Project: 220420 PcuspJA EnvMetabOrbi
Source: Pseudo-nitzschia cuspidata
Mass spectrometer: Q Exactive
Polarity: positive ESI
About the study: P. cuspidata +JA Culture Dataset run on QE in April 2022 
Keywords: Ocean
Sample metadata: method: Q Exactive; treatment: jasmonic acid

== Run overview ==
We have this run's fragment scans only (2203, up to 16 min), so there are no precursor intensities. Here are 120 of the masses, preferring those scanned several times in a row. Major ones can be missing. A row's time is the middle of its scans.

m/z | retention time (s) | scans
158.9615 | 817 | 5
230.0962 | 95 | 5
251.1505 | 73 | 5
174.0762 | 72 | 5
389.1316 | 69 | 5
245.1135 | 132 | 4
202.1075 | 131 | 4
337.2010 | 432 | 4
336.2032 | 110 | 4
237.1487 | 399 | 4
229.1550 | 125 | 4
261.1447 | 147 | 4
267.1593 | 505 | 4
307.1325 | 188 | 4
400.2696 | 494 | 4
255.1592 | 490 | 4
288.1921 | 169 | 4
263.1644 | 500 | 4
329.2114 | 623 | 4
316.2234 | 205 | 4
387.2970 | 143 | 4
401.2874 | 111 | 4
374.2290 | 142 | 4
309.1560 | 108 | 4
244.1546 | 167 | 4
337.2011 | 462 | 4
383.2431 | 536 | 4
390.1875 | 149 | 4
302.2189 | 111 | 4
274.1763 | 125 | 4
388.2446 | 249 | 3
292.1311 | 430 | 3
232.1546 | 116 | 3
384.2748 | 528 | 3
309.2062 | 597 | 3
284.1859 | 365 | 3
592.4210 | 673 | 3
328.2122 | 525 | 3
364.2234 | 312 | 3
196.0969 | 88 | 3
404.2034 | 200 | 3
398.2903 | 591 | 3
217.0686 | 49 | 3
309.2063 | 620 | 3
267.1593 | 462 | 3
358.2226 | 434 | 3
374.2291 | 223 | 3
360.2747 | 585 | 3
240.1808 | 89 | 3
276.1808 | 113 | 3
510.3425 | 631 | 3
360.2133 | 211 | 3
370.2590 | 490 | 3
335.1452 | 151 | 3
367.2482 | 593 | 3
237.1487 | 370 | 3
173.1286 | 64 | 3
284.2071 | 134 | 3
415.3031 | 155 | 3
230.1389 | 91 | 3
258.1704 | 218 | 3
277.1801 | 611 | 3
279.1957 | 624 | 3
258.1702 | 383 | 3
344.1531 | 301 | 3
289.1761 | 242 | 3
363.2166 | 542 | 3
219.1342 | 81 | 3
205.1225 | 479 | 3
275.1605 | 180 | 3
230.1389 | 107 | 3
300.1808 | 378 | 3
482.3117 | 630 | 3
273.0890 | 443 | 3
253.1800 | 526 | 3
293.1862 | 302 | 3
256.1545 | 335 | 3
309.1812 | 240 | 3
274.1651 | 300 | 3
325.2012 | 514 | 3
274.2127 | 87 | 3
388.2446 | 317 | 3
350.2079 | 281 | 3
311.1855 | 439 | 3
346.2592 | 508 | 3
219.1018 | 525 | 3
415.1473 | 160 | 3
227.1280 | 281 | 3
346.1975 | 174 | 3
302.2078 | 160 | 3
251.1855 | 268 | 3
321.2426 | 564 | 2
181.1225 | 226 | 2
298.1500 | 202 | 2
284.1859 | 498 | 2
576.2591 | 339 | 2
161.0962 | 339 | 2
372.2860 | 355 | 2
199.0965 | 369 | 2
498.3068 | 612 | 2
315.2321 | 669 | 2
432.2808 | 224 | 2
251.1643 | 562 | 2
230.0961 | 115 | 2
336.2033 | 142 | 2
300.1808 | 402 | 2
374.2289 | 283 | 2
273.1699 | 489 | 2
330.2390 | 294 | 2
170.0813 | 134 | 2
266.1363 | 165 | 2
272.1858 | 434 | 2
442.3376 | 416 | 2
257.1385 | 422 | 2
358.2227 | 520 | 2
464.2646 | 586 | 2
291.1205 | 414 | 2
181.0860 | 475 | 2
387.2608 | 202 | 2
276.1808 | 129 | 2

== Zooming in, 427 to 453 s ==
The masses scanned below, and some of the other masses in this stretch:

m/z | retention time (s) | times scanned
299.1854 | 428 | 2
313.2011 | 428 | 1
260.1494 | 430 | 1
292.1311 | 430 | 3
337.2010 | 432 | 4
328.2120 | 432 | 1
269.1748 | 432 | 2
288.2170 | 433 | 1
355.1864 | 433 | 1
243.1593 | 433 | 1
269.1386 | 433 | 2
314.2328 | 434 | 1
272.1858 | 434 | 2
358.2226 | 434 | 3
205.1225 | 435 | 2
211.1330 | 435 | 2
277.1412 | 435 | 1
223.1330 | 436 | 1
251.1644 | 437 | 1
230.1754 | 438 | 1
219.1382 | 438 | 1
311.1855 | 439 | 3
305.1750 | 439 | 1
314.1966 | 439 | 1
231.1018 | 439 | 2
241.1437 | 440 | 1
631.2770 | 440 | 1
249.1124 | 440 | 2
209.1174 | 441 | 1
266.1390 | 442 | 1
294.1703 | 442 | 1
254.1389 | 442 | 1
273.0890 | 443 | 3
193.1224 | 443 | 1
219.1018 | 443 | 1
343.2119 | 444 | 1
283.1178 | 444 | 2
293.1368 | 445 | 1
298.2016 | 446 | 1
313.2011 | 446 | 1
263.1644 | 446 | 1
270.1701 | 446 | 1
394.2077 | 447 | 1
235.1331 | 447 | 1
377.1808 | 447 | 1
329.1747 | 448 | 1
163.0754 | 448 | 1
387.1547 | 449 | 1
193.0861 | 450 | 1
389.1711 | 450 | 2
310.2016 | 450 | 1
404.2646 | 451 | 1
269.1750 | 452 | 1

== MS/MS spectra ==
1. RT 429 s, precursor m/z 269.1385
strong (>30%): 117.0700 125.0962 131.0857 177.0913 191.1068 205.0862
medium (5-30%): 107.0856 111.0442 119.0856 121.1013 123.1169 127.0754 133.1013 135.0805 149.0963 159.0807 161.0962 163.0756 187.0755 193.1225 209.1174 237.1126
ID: The ion is C14H21O5+. Estimated probability 1.00.
Peak assignments:
  m/z 237.1126 C13H17O4+ loss of CH4O
  m/z 209.1174 C12H17O3+ loss of C2H4O2
  m/z 205.0862 C12H13O3+
  m/z 193.1225 C12H17O2+ loss of C2H4O3
  m/z 191.1068 C12H15O2+ loss of C2H6O3
  m/z 187.0755 C12H11O2+
  m/z 177.0913 C11H13O2+ loss of C3H8O3
  m/z 163.0756 C10H11O2+ loss of C4H10O3
  m/z 161.0962 C11H13O+ loss of C3H8O4
  m/z 159.0807 C11H11O+
  m/z 149.0963 C10H13O+ loss of C4H8O4
  m/z 135.0805 C9H11O+ loss of C5H10O4
  m/z 131.0857 C10H11+ loss of C4H10O5
  m/z 127.0754 C7H11O2+ loss of C7H10O3
  m/z 125.0962 C8H13O+ loss of C6H8O4
  m/z 123.1169 C9H15+ loss of C5H6O5
  m/z 119.0856 C9H11+ loss of C5H10O5
  m/z 117.0700 C9H9+ loss of C5H12O5
  m/z 111.0442 C6H7O2+ loss of C8H14O3
  m/z 107.0856 C8H11+ loss of C6H10O5

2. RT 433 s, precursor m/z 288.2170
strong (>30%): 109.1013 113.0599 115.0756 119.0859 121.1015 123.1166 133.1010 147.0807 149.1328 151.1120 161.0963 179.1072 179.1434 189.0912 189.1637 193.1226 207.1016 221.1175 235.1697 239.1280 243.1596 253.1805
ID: Best ion formula, uncertain: C15H30NO4+. Estimated probability 0.78.
Peak assignments:
  m/z 253.1805 C15H25O3+ loss of H2O + NH3
  m/z 243.1596 C13H23O4+ loss of C2H7N
  m/z 235.1697 C15H23O2+ loss of 2 H2O + NH3
  m/z 193.1226 C12H17O2+
  m/z 189.1637 C14H21+
  m/z 179.1434 C12H19O+
  m/z 151.1120 C10H15O+
  m/z 149.1328 C11H17+
  m/z 147.0807 C10H11O+
  m/z 123.1166 C9H15+ loss of C6H15NO4
  m/z 119.0859 C9H11+
  m/z 115.0756 C6H11O2+ loss of C9H19NO2
  m/z 113.0599 C6H9O2+ loss of C9H21NO2
  m/z 109.1013 C8H13+ loss of C7H17NO4

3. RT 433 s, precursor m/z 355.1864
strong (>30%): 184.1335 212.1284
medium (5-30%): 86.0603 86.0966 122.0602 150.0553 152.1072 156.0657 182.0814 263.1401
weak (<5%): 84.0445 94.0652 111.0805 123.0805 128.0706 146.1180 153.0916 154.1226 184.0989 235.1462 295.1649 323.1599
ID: Best ion formula, uncertain: C17H27N2O6+. Estimated probability 0.54.
Peak assignments:
  m/z 295.1649 C15H23N2O4+ loss of C2H4O2
  m/z 263.1401 C14H19N2O3+ loss of C3H8O3
  m/z 212.1284 C11H18NO3+ loss of C6H9NO3
  m/z 184.1335 C10H18NO2+ loss of C7H9NO4
  m/z 182.0814 C9H12NO3+ loss of C8H15NO3
  m/z 156.0657 C7H10NO3+ loss of C10H17NO3
  m/z 152.1072 C9H14NO+
  m/z 150.0553 C8H8NO2+
  m/z 146.1180 C7H16NO2+
  m/z 128.0706 C6H10NO2+
  m/z 122.0602 C7H8NO+
  m/z 86.0966 C5H12N+
  m/z 86.0603 C4H8NO+

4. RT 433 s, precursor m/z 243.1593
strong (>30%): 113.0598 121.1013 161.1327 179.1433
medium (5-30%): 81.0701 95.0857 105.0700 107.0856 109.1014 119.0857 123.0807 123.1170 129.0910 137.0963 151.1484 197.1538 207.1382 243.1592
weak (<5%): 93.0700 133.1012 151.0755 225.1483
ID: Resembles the [M+H]+ spectrum of FA 12:2;O2 (m/z 229.1434); the precursor differs by +CH2. Formula C13H22O4, [M+H]+. The formula is firmer than the structure.
Peak assignments:
  m/z 243.1592 precursor
  m/z 207.1382 C13H19O2+ loss of 2 H2O
  m/z 197.1538 C12H21O2+ loss of CH2O2
  m/z 179.1433 C12H19O+ loss of CH2O2 + H2O
  m/z 161.1327 C12H17+
  m/z 151.1484 C11H19+ loss of C2H4O4
  m/z 137.0963 C9H13O+ loss of C4H10O3
  m/z 123.1170 C9H15+ loss of C4H8O4
  m/z 119.0857 C9H11+
  m/z 113.0598 C6H9O2+ loss of C7H14O2
  m/z 109.1014 C8H13+ loss of C5H10O4
  m/z 107.0856 C8H11+ loss of C5H12O4
  m/z 105.0700 C8H9+
  m/z 95.0857 C7H11+ loss of C6H12O4
  m/z 93.0700 C7H9+ loss of C6H14O4
  m/z 81.0701 C6H9+ loss of C7H14O4

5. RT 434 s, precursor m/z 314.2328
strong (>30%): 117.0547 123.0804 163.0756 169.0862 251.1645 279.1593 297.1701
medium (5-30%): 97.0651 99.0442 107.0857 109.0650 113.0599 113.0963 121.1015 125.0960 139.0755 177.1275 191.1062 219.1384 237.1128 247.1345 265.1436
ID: C17H32NO4+; most likely C17H28O4 as [M+NH4]+. No structure assigned. Estimated probability 0.84.
Peak assignments:
  m/z 251.1645 C15H23O3+
  m/z 219.1384 C14H19O2+
  m/z 169.0862 C9H13O3+ loss of C8H19NO
  m/z 163.0756 C10H11O2+
  m/z 139.0755 C8H11O2+ loss of C9H21NO2
  m/z 125.0960 C8H13O+ loss of C9H19NO3
  m/z 117.0547 C5H9O3+ loss of C12H23NO
  m/z 113.0963 C7H13O+
  m/z 113.0599 C6H9O2+
  m/z 109.0650 C7H9O+
  m/z 107.0857 C8H11+
  m/z 99.0442 C5H7O2+
  m/z 97.0651 C6H9O+

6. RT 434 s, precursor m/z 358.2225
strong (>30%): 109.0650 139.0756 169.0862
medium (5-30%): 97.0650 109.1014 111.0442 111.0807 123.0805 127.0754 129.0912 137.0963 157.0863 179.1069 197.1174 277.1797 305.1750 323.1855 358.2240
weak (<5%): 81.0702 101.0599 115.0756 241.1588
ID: The ion is C18H32NO6+. Estimated probability 1.00.
Peak assignments:
  m/z 358.2240 precursor
  m/z 323.1855 C18H27O5+ loss of H2O + NH3
  m/z 305.1750 C18H25O4+ loss of 2 H2O + NH3
  m/z 277.1797 C17H25O3+
  m/z 241.1588 C17H21O+
  m/z 197.1174 C11H17O3+ loss of C7H15NO3
  m/z 179.1069 C11H15O2+ loss of C7H17NO4
  m/z 169.0862 C9H13O3+ loss of C9H19NO3
  m/z 157.0863 C8H13O3+
  m/z 139.0756 C8H11O2+
  m/z 137.0963 C9H13O+
  m/z 129.0912 C7H13O2+
  m/z 127.0754 C7H11O2+
  m/z 115.0756 C6H11O2+
  m/z 111.0807 C7H11O+
  m/z 111.0442 C6H7O2+
  m/z 109.1014 C8H13+
  m/z 109.0650 C7H9O+
  m/z 101.0599 C5H9O2+
  m/z 97.0650 C6H9O+
  m/z 81.0702 C6H9+

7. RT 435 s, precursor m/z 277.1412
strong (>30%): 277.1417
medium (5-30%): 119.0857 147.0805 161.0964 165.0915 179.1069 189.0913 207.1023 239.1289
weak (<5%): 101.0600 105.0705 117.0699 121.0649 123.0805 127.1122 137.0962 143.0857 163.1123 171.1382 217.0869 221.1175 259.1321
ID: C14H22NaO4+; most likely C14H22O4 as [M+Na]+. No structure assigned. Another ion of the same compound would help confirm this. Estimated probability 0.90.
Peak assignments:
  m/z 277.1417 precursor
  m/z 239.1289 C13H19O4+ loss of CH3Na
  m/z 221.1175 C13H17O3+
  m/z 207.1023 C12H15O3+
  m/z 189.0913 C12H13O2+
  m/z 179.1069 C11H15O2+ loss of C3H7NaO2
  m/z 171.1382 C10H19O2+ loss of C4H3NaO2
  m/z 165.0915 C10H13O2+ loss of C4H9NaO2
  m/z 163.1123 C11H15O+ loss of C3H7NaO3
  m/z 161.0964 C11H13O+
  m/z 147.0805 C10H11O+
  m/z 143.0857 C11H11+
  m/z 137.0962 C9H13O+ loss of C5H9NaO3
  m/z 127.1122 C8H15O+ loss of C6H7NaO3
  m/z 121.0649 C8H9O+ loss of C6H13NaO3
  m/z 119.0857 C9H11+ loss of C5H11NaO4
  m/z 117.0699 C9H9+
  m/z 105.0705 C8H9+ loss of C6H13NaO4
  m/z 101.0600 C5H9O2+ loss of C9H13NaO2

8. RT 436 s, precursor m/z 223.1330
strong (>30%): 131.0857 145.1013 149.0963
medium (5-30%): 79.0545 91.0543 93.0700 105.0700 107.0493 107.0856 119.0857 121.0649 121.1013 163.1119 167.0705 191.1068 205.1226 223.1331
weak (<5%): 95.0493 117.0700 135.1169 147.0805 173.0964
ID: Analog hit: Methyl jasmonate | CCC=CCC1C(=O)CCC1CC(=O)OC | [M+H]+ | delta -2.0157 | -H2. That gives C13H18O3 ([M+H]+). Reads as two fewer hydrogens (one more ring or double bond). The scaffold is a hypothesis.
Peak assignments:
  m/z 223.1331 precursor
  m/z 205.1226 C13H17O2+ loss of H2O
  m/z 191.1068 C12H15O2+ loss of CH4O
  m/z 173.0964 C12H13O+
  m/z 167.0705 C9H11O3+ loss of C4H8
  m/z 163.1119 C11H15O+ loss of C2H4O2
  m/z 149.0963 C10H13O+ loss of C3H6O2
  m/z 147.0805 C10H11O+ loss of C3H8O2
  m/z 145.1013 C11H13+ loss of C2H6O3
  m/z 131.0857 C10H11+ loss of C3H8O3
  m/z 121.0649 C8H9O+ loss of C5H10O2
  m/z 119.0857 C9H11+ loss of C4H8O3
  m/z 117.0700 C9H9+ loss of C4H10O3
  m/z 107.0856 C8H11+ loss of C5H8O3
  m/z 107.0493 C7H7O+ loss of C6H12O2
  m/z 105.0700 C8H9+ loss of C5H10O3
  m/z 95.0493 C6H7O+ loss of C7H12O2
  m/z 93.0700 C7H9+ loss of C6H10O3
  m/z 91.0543 C7H7+ loss of C6H12O3
  m/z 79.0545 C6H7+ loss of C7H12O3

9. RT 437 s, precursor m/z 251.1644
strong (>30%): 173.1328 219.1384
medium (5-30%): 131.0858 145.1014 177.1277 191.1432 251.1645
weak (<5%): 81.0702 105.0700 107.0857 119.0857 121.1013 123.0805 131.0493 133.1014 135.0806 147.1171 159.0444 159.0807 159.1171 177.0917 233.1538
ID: The ion is C15H23O3+. Estimated probability 1.00.
Peak assignments:
  m/z 251.1645 precursor
  m/z 219.1384 C14H19O2+ loss of CH4O
  m/z 191.1432 C13H19O+ loss of C2H4O2
  m/z 177.1277 C12H17O+ loss of C3H6O2
  m/z 173.1328 C13H17+ loss of C2H6O3
  m/z 145.1014 C11H13+ loss of C4H10O3
  m/z 131.0858 C10H11+ loss of C5H12O3

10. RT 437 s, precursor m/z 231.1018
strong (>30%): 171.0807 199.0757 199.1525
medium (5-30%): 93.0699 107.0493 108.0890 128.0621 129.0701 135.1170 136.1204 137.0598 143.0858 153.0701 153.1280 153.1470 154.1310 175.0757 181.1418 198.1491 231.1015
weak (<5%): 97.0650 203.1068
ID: The ion is C14H15O3+. Estimated probability 0.93.
Peak assignments:
  m/z 231.1015 precursor
  m/z 203.1068 C13H15O2+ loss of CO
  m/z 199.0757 C13H11O2+ loss of CH4O
  m/z 175.0757 C11H11O2+ loss of C3H4O
  m/z 171.0807 C12H11O+ loss of C2H4O2
  m/z 153.0701 C12H9+ loss of C2H6O3
  m/z 143.0858 C11H11+ loss of C3H4O3
  m/z 137.0598 C8H9O2+ loss of C6H6O
  m/z 129.0701 C10H9+ loss of C4H6O3
  m/z 107.0493 C7H7O+ loss of C7H8O2
  m/z 97.0650 C6H9O+ loss of C8H6O2
  m/z 93.0699 C7H9+ loss of C7H6O3

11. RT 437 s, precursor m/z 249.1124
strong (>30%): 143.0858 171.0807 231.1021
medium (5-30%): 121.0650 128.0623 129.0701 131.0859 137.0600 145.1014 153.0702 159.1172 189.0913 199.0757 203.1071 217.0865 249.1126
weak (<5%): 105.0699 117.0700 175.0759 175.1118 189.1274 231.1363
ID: The ion is C14H17O4+. Estimated probability 0.99.
Peak assignments:
  m/z 249.1126 precursor
  m/z 231.1021 C14H15O3+ loss of H2O
  m/z 217.0865 C13H13O3+ loss of CH4O
  m/z 203.1071 C13H15O2+ loss of CH2O2
  m/z 199.0757 C13H11O2+
  m/z 189.0913 C12H13O2+ loss of C2H4O2
  m/z 175.1118 C12H15O+ loss of C2H2O3
  m/z 175.0759 C11H11O2+ loss of C3H6O2
  m/z 171.0807 C12H11O+ loss of C2H6O3
  m/z 159.1172 C12H15+ loss of C2H2O4
  m/z 153.0702 C12H9+
  m/z 145.1014 C11H13+ loss of C3H4O4
  m/z 143.0858 C11H11+ loss of C3H6O4
  m/z 137.0600 C8H9O2+ loss of C6H8O2
  m/z 131.0859 C10H11+ loss of C4H6O4
  m/z 129.0701 C10H9+ loss of C4H8O4
  m/z 121.0650 C8H9O+ loss of C6H8O3
  m/z 117.0700 C9H9+ loss of C5H8O4
  m/z 105.0699 C8H9+ loss of C6H8O4

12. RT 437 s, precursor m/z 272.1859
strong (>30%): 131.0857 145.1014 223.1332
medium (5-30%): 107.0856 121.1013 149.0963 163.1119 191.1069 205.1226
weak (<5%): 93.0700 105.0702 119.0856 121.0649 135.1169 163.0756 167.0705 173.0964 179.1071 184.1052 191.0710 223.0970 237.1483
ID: Comes out with scan 7, and the two masses fit one molecule, C14H22O4, as [M+Na]+ there and [M+NH4]+ here. That would make the ion C14H26NO4+.
Peak assignments:
  m/z 223.1332 C13H19O3+
  m/z 205.1226 C13H17O2+
  m/z 191.1069 C12H15O2+
  m/z 163.1119 C11H15O+
  m/z 149.0963 C10H13O+
  m/z 145.1014 C11H13+
  m/z 131.0857 C10H11+
  m/z 121.0649 C8H9O+
  m/z 107.0856 C8H11+ loss of C6H15NO4

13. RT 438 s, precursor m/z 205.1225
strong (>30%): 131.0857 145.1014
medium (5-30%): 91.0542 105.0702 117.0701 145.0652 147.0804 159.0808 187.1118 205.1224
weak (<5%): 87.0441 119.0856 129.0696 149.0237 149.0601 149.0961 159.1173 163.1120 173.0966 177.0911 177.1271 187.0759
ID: The ion is C13H17O2+. Estimated probability 1.00.
Peak assignments:
  m/z 205.1224 precursor
  m/z 187.1118 C13H15O+ loss of H2O
  m/z 177.0911 C11H13O2+ loss of C2H4
  m/z 173.0966 C12H13O+ loss of CH4O
  m/z 163.1120 C11H15O+ loss of C2H2O
  m/z 159.1173 C12H15+ loss of CH2O2
  m/z 159.0808 C11H11O+ loss of C2H6O
  m/z 149.0601 C9H9O2+ loss of C4H8
  m/z 147.0804 C10H11O+ loss of C3H6O
  m/z 145.1014 C11H13+ loss of C2H4O2
  m/z 145.0652 C10H9O+ loss of C3H8O
  m/z 131.0857 C10H11+ loss of C3H6O2
  m/z 119.0856 C9H11+ loss of C4H6O2
  m/z 117.0701 C9H9+ loss of C4H8O2
  m/z 105.0702 C8H9+ loss of C5H8O2
  m/z 91.0542 C7H7+ loss of C6H10O2

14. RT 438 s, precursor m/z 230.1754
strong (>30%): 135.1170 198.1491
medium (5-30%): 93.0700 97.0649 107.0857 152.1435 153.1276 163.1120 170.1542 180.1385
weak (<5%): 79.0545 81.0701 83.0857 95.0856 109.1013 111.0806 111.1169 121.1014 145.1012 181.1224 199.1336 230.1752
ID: C12H24NO3+; most likely C12H23NO3 as [M+H]+. No structure assigned. Estimated probability 1.00.
Peak assignments:
  m/z 230.1752 precursor
  m/z 198.1491 C11H20NO2+ loss of CH4O
  m/z 180.1385 C11H18NO+
  m/z 170.1542 C10H20NO+ loss of C2H4O2
  m/z 163.1120 C11H15O+
  m/z 153.1276 C10H17O+ loss of C2H7NO2
  m/z 152.1435 C10H18N+ loss of C2H6O3
  m/z 135.1170 C10H15+
  m/z 107.0857 C8H11+
  m/z 97.0649 C6H9O+ loss of C6H15NO2
  m/z 93.0700 C7H9+
  m/z 81.0701 C6H9+ loss of C6H15NO3

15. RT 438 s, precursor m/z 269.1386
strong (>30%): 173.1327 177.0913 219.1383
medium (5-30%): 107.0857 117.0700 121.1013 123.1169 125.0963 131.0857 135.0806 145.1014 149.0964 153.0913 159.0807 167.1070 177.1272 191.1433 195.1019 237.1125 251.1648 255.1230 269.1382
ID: The ion is C14H21O5+. Estimated probability 0.91.
Peak assignments:
  m/z 269.1382 precursor
  m/z 255.1230 C13H19O5+ loss of CH2
  m/z 237.1125 C13H17O4+ loss of CH4O
  m/z 195.1019 C11H15O3+ loss of C3H6O2
  m/z 191.1433 C13H19O+ loss of CH2O4
  m/z 177.1272 C12H17O+ loss of C2H4O4
  m/z 177.0913 C11H13O2+ loss of C3H8O3
  m/z 173.1327 C13H17+ loss of CH4O5
  m/z 167.1070 C10H15O2+ loss of C4H6O3
  m/z 159.0807 C11H11O+
  m/z 153.0913 C9H13O2+ loss of C5H8O3
  m/z 149.0964 C10H13O+ loss of C4H8O4
  m/z 145.1014 C11H13+ loss of C3H8O5
  m/z 135.0806 C9H11O+ loss of C5H10O4
  m/z 131.0857 C10H11+ loss of C4H10O5
  m/z 125.0963 C8H13O+ loss of C6H8O4
  m/z 123.1169 C9H15+ loss of C5H6O5
  m/z 117.0700 C9H9+ loss of C5H12O5
  m/z 107.0857 C8H11+ loss of C6H10O5

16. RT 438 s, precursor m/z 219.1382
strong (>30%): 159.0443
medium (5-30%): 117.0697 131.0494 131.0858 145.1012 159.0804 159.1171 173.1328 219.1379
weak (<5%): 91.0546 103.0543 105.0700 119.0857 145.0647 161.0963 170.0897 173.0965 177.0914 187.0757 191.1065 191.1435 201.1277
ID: The ion is C14H19O2+. Some main peaks are unassigned, so the spectrum may be mixed.

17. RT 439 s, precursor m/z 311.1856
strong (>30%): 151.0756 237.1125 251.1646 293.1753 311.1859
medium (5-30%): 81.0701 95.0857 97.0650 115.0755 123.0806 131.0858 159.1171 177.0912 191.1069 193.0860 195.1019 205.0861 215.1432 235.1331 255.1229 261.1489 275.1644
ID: The ion is C17H27O5+. Estimated probability 0.99.
Peak assignments:
  m/z 311.1859 precursor
  m/z 293.1753 C17H25O4+ loss of H2O
  m/z 275.1644 C17H23O3+ loss of 2 H2O
  m/z 261.1489 C16H21O3+
  m/z 255.1229 C13H19O5+ loss of C4H8
  m/z 251.1646 C15H23O3+ loss of C2H4O2
  m/z 237.1125 C13H17O4+ loss of C4H10O
  m/z 235.1331 C14H19O3+ loss of C3H8O2
  m/z 215.1432 C15H19O+
  m/z 195.1019 C11H15O3+ loss of C6H12O2
  m/z 193.0860 C11H13O3+ loss of C6H14O2
  m/z 191.1069 C12H15O2+ loss of C5H12O3
  m/z 177.0912 C11H13O2+ loss of C6H14O3
  m/z 159.1171 C12H15+ loss of C5H12O5
  m/z 151.0756 C9H11O2+ loss of C8H16O3
  m/z 131.0858 C10H11+ loss of C7H16O5
  m/z 115.0755 C6H11O2+ loss of C11H16O3
  m/z 97.0650 C6H9O+
  m/z 95.0857 C7H11+
  m/z 81.0701 C6H9+

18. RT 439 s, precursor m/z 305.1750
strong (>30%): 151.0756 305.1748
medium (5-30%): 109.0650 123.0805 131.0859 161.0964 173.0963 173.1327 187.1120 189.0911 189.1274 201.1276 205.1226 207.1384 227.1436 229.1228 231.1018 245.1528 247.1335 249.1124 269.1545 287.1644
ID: The ion is C18H25O4+. Estimated probability 1.00.
Peak assignments:
  m/z 305.1748 precursor
  m/z 287.1644 C18H23O3+ loss of H2O
  m/z 269.1545 C18H21O2+ loss of 2 H2O
  m/z 249.1124 C14H17O4+ loss of C4H8
  m/z 247.1335 C15H19O3+ loss of C3H6O
  m/z 231.1018 C14H15O3+ loss of C4H10O
  m/z 229.1228 C15H17O2+ loss of C3H8O2
  m/z 227.1436 C16H19O+ loss of C2H6O3
  m/z 207.1384 C13H19O2+ loss of C5H6O2
  m/z 205.1226 C13H17O2+ loss of C5H8O2
  m/z 201.1276 C14H17O+ loss of C4H8O3
  m/z 189.1274 C13H17O+ loss of C5H8O3
  m/z 189.0911 C12H13O2+ loss of C6H12O2
  m/z 187.1120 C13H15O+ loss of C5H10O3
  m/z 173.1327 C13H17+ loss of C5H8O4
  m/z 173.0963 C12H13O+ loss of C6H12O3
  m/z 161.0964 C11H13O+ loss of C7H12O3
  m/z 151.0756 C9H11O2+ loss of C9H14O2
  m/z 131.0859 C10H11+ loss of C8H14O4
  m/z 109.0650 C7H9O+ loss of C11H16O3

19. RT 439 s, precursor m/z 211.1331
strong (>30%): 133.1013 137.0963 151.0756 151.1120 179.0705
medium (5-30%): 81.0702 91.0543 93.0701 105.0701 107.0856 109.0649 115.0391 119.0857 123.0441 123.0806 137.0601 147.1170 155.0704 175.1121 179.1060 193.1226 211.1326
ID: The ion is C12H19O3+. Estimated probability 1.00.
Peak assignments:
  m/z 211.1326 precursor
  m/z 193.1226 C12H17O2+ loss of H2O
  m/z 179.1060 C11H15O2+ loss of CH4O
  m/z 175.1121 C12H15O+ loss of 2 H2O
  m/z 155.0704 C8H11O3+ loss of C4H8
  m/z 151.1120 C10H15O+ loss of C2H4O2
  m/z 151.0756 C9H11O2+ loss of C3H8O
  m/z 147.1170 C11H15+ loss of CH2O2 + H2O
  m/z 137.0963 C9H13O+ loss of C3H6O2
  m/z 137.0601 C8H9O2+ loss of C4H10O
  m/z 123.0441 C7H7O2+ loss of C5H12O
  m/z 119.0857 C9H11+ loss of C3H8O3
  m/z 115.0391 C5H7O3+ loss of C7H12
  m/z 109.0649 C7H9O+ loss of C5H10O2
  m/z 107.0856 C8H11+ loss of C4H8O3
  m/z 105.0701 C8H9+ loss of C4H10O3
  m/z 93.0701 C7H9+ loss of C5H10O3
  m/z 91.0543 C7H7+ loss of C5H12O3
  m/z 81.0702 C6H9+ loss of C6H10O3

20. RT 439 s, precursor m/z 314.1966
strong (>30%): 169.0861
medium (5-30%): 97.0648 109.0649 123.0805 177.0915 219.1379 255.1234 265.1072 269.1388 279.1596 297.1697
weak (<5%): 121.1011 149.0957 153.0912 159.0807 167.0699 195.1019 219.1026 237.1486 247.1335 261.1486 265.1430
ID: The ion is C16H28NO5+. Estimated probability 1.00.
Peak assignments:
  m/z 297.1697 C16H25O5+ loss of NH3
  m/z 279.1596 C16H23O4+ loss of H2O + NH3
  m/z 269.1388 C14H21O5+ loss of C2H7N
  m/z 261.1486 C16H21O3+ loss of 2 H2O + NH3
  m/z 255.1234 C13H19O5+ loss of C3H9N
  m/z 247.1335 C15H19O3+
  m/z 219.1379 C14H19O2+
  m/z 169.0861 C9H13O3+ loss of C7H15NO2
  m/z 149.0957 C10H13O+ loss of C6H15NO4
  m/z 109.0649 C7H9O+
  m/z 97.0648 C6H9O+

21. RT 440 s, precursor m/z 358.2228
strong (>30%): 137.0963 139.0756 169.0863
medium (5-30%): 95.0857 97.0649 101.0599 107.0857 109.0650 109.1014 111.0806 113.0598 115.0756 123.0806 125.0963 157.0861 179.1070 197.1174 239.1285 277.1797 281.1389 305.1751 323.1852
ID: The ion is C18H32NO6+. Estimated probability 1.00.
Peak assignments:
  m/z 323.1852 C18H27O5+ loss of H2O + NH3
  m/z 305.1751 C18H25O4+ loss of 2 H2O + NH3
  m/z 281.1389 C15H21O5+
  m/z 277.1797 C17H25O3+
  m/z 239.1285 C13H19O4+ loss of C5H13NO2
  m/z 197.1174 C11H17O3+ loss of C7H15NO3
  m/z 179.1070 C11H15O2+ loss of C7H17NO4
  m/z 169.0863 C9H13O3+ loss of C9H19NO3
  m/z 157.0861 C8H13O3+
  m/z 139.0756 C8H11O2+
  m/z 137.0963 C9H13O+
  m/z 125.0963 C8H13O+
  m/z 115.0756 C6H11O2+
  m/z 113.0598 C6H9O2+
  m/z 111.0806 C7H11O+
  m/z 109.1014 C8H13+
  m/z 109.0650 C7H9O+
  m/z 107.0857 C8H11+
  m/z 101.0599 C5H9O2+
  m/z 97.0649 C6H9O+
  m/z 95.0857 C7H11+

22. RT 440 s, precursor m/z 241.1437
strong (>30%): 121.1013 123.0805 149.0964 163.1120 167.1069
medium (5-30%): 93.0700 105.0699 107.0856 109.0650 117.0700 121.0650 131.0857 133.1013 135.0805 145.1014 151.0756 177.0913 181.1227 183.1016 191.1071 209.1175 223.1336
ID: Level 3: related to the [M+H]+ ion of Methyl jasmonate, CCC=CCC1C(=O)CCC1CC(=O)OC, with +O (+15.9949 Da). Formula C13H20O4, [M+H]+. The scaffold is a hypothesis.
Peak assignments:
  m/z 223.1336 C13H19O3+ loss of H2O
  m/z 209.1175 C12H17O3+ loss of CH4O
  m/z 191.1071 C12H15O2+
  m/z 181.1227 C11H17O2+ loss of C2H4O2
  m/z 167.1069 C10H15O2+ loss of C3H6O2
  m/z 163.1120 C11H15O+ loss of C2H6O3
  m/z 151.0756 C9H11O2+ loss of C4H10O2
  m/z 149.0964 C10H13O+ loss of C3H8O3
  m/z 135.0805 C9H11O+ loss of C4H10O3
  m/z 131.0857 C10H11+
  m/z 121.0650 C8H9O+ loss of C5H12O3
  m/z 109.0650 C7H9O+ loss of C6H12O3
  m/z 107.0856 C8H11+ loss of C5H10O4
  m/z 105.0699 C8H9+ loss of C5H12O4
  m/z 93.0700 C7H9+ loss of C6H12O4

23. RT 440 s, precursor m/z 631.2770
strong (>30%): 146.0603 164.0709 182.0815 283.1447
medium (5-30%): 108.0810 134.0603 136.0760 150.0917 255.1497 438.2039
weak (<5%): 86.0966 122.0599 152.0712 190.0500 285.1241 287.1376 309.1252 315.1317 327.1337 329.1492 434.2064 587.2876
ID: C34H39N4O8+; most likely C34H38N4O8 as [M+H]+. No structure assigned. Estimated probability 0.99.
Peak assignments:
  m/z 285.1241 C16H17N2O3+
  m/z 283.1447 C17H19N2O2+
  m/z 255.1497 C16H19N2O+
  m/z 182.0815 C9H12NO3+
  m/z 164.0709 C9H10NO2+
  m/z 150.0917 C9H12NO+
  m/z 146.0603 C9H8NO+
  m/z 136.0760 C8H10NO+
  m/z 134.0603 C8H8NO+
  m/z 108.0810 C7H10N+
Ranked candidates for C34H38N4O8 [M+H]+:
  Brassica napus non-fluorescent chlorophyll catabolite 3, C=CC1=C(C)C(Cc2[nH]c(C3c4[nH]c(Cc5[nH]c(C=O)c(C)c5CCO)c(C)c4C(=O)C3C(=O)O)c(CCC(=O)O)c2C)NC1=O 13%
  CCc1c(Cc2[nH]c3c(c2C)C(=O)C(C(=O)O)C3c2[nH]c(CC3NC(=O)C(C4CO4)=C3C)c(C)c2CCC(=O)O)[nH]c(C=O)c1C (in silico) 11%
  not listed 76%

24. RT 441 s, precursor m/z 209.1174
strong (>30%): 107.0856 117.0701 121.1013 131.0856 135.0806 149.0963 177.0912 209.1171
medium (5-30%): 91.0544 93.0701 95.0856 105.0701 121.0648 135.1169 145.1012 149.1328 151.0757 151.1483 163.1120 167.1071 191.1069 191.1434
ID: The ion is C12H17O3+. Estimated probability 1.00.
Peak assignments:
  m/z 209.1171 precursor
  m/z 191.1069 C12H15O2+ loss of H2O
  m/z 177.0912 C11H13O2+ loss of CH4O
  m/z 167.1071 C10H15O2+ loss of C2H2O
  m/z 163.1120 C11H15O+ loss of CH2O2
  m/z 151.0757 C9H11O2+ loss of C3H6O
  m/z 149.0963 C10H13O+ loss of C2H4O2
  m/z 145.1012 C11H13+ loss of CH2O2 + H2O
  m/z 135.1169 C10H15+ loss of C2H2O3
  m/z 135.0806 C9H11O+ loss of C3H6O2
  m/z 131.0856 C10H11+ loss of C2H6O3
  m/z 121.0648 C8H9O+ loss of C4H8O2
  m/z 117.0701 C9H9+ loss of C3H8O3
  m/z 107.0856 C8H11+ loss of C4H6O3
  m/z 105.0701 C8H9+ loss of C4H8O3
  m/z 95.0856 C7H11+ loss of C5H6O3
  m/z 93.0701 C7H9+ loss of C5H8O3
  m/z 91.0544 C7H7+ loss of C5H10O3

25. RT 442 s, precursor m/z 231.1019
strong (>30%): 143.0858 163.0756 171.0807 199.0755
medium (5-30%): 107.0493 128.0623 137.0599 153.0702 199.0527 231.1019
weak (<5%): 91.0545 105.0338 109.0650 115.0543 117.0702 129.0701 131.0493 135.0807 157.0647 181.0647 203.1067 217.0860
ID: The ion is C14H15O3+. Estimated probability 0.99.
Peak assignments:
  m/z 231.1019 precursor
  m/z 199.0755 C13H11O2+ loss of CH4O
  m/z 171.0807 C12H11O+ loss of C2H4O2
  m/z 163.0756 C10H11O2+ loss of C4H4O
  m/z 153.0702 C12H9+ loss of C2H6O3
  m/z 143.0858 C11H11+ loss of C3H4O3
  m/z 137.0599 C8H9O2+ loss of C6H6O
  m/z 129.0701 C10H9+ loss of C4H6O3
  m/z 107.0493 C7H7O+ loss of C7H8O2
  m/z 91.0545 C7H7+ loss of C7H8O3

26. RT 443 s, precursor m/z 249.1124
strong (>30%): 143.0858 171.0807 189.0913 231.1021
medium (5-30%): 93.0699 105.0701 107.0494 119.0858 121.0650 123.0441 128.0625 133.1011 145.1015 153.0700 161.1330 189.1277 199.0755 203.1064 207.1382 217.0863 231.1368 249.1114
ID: The ion is C14H17O4+. Estimated probability 0.99.
Peak assignments:
  m/z 249.1114 precursor
  m/z 231.1021 C14H15O3+ loss of H2O
  m/z 217.0863 C13H13O3+ loss of CH4O
  m/z 203.1064 C13H15O2+ loss of CH2O2
  m/z 199.0755 C13H11O2+
  m/z 189.0913 C12H13O2+ loss of C2H4O2
  m/z 171.0807 C12H11O+ loss of C2H6O3
  m/z 161.1330 C12H17+ loss of C2O4
  m/z 153.0700 C12H9+
  m/z 145.1015 C11H13+ loss of C3H4O4
  m/z 143.0858 C11H11+ loss of C3H6O4
  m/z 123.0441 C7H7O2+ loss of C7H10O2
  m/z 121.0650 C8H9O+ loss of C6H8O3
  m/z 119.0858 C9H11+ loss of C5H6O4
  m/z 107.0494 C7H7O+ loss of C7H10O3
  m/z 105.0701 C8H9+ loss of C6H8O4
  m/z 93.0699 C7H9+ loss of C7H8O4

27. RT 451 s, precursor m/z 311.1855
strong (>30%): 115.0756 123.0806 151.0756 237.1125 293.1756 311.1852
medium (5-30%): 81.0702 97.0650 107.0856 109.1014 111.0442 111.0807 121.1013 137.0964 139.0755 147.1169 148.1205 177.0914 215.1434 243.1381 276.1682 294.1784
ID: The ion is C17H27O5+. Estimated probability 0.99.
Peak assignments:
  m/z 311.1852 precursor
  m/z 293.1756 C17H25O4+ loss of H2O
  m/z 243.1381 C16H19O2+
  m/z 237.1125 C13H17O4+ loss of C4H10O
  m/z 215.1434 C15H19O+
  m/z 177.0914 C11H13O2+ loss of C6H14O3
  m/z 151.0756 C9H11O2+ loss of C8H16O3
  m/z 147.1169 C11H15+ loss of C6H12O5
  m/z 139.0755 C8H11O2+ loss of C9H16O3
  m/z 137.0964 C9H13O+ loss of C8H14O4
  m/z 115.0756 C6H11O2+ loss of C11H16O3
  m/z 111.0807 C7H11O+
  m/z 111.0442 C6H7O2+
  m/z 109.1014 C8H13+
  m/z 107.0856 C8H11+
  m/z 97.0650 C6H9O+
  m/z 81.0702 C6H9+

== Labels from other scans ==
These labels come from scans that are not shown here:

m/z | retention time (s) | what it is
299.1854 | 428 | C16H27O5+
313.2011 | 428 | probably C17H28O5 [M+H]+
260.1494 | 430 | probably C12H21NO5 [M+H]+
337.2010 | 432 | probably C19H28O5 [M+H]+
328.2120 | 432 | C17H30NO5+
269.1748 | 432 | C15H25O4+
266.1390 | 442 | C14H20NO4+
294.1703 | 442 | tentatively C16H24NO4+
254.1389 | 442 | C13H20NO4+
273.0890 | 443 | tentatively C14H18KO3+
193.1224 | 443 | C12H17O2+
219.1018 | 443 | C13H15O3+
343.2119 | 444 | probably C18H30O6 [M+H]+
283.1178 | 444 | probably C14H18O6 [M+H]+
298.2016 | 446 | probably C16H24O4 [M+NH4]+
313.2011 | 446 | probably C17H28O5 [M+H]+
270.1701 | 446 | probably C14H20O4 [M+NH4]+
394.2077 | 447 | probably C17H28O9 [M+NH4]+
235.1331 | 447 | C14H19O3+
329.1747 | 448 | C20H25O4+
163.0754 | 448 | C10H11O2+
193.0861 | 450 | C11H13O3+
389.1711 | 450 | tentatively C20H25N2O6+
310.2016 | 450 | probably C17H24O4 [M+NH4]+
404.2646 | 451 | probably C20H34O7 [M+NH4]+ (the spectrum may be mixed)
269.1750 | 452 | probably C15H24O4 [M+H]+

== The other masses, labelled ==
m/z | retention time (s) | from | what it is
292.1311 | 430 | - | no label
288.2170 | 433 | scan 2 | tentatively C15H30NO4+
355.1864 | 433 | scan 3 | tentatively C17H27N2O6+
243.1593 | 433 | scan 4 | probably C13H22O4 [M+H]+
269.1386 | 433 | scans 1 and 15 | C14H21O5+
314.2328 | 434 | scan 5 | probably C17H28O4 [M+NH4]+
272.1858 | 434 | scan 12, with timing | probably [M+NH4]+ of the molecule that gives 277.1412 (C14H22O4)
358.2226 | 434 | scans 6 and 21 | C18H32NO6+
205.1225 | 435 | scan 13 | C13H17O2+
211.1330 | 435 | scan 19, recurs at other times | C12H19O3+ (perhaps background, or a peak's tail)
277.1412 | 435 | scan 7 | probably C14H22O4 [M+Na]+
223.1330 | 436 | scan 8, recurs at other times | probably C13H18O3 [M+H]+ (perhaps background, or a peak's tail)
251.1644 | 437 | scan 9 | C15H23O3+
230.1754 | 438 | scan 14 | probably C12H23NO3 [M+H]+
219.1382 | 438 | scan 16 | probably C14H19O2+ (the spectrum may be mixed)
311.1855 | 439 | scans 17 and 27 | C17H27O5+
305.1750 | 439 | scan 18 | C18H25O4+
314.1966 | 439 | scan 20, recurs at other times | C16H28NO5+ (perhaps background, or a peak's tail)
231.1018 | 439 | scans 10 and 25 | C14H15O3+
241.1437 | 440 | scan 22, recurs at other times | probably C13H20O4 [M+H]+ (perhaps background, or a peak's tail)
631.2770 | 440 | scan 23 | probably C34H38N4O8 [M+H]+
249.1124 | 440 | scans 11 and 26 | C14H17O4+
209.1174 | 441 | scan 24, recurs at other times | C12H17O3+ (perhaps background, or a peak's tail)
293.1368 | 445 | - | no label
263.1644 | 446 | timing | probably [M+H-H2O]+ of the molecule that gives 298.2016 (C16H24O4)
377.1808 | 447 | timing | probably [M+H]+ of the molecule that gives 394.2077 (C17H28O9)
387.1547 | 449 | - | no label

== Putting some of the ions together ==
- At 435 s, 2 masses probably come from one molecule, C14H22O4: 277.1412 [M+Na]+ and 272.1858 [M+NH4]+.
- At 446 s, 2 masses probably come from one molecule, C16H24O4: 298.2016 [M+NH4]+ and 263.1644 [M+H-H2O]+.
- At 447 s, 2 masses probably come from one molecule, C17H28O9: 394.2077 [M+NH4]+ and 377.1808 [M+H]+.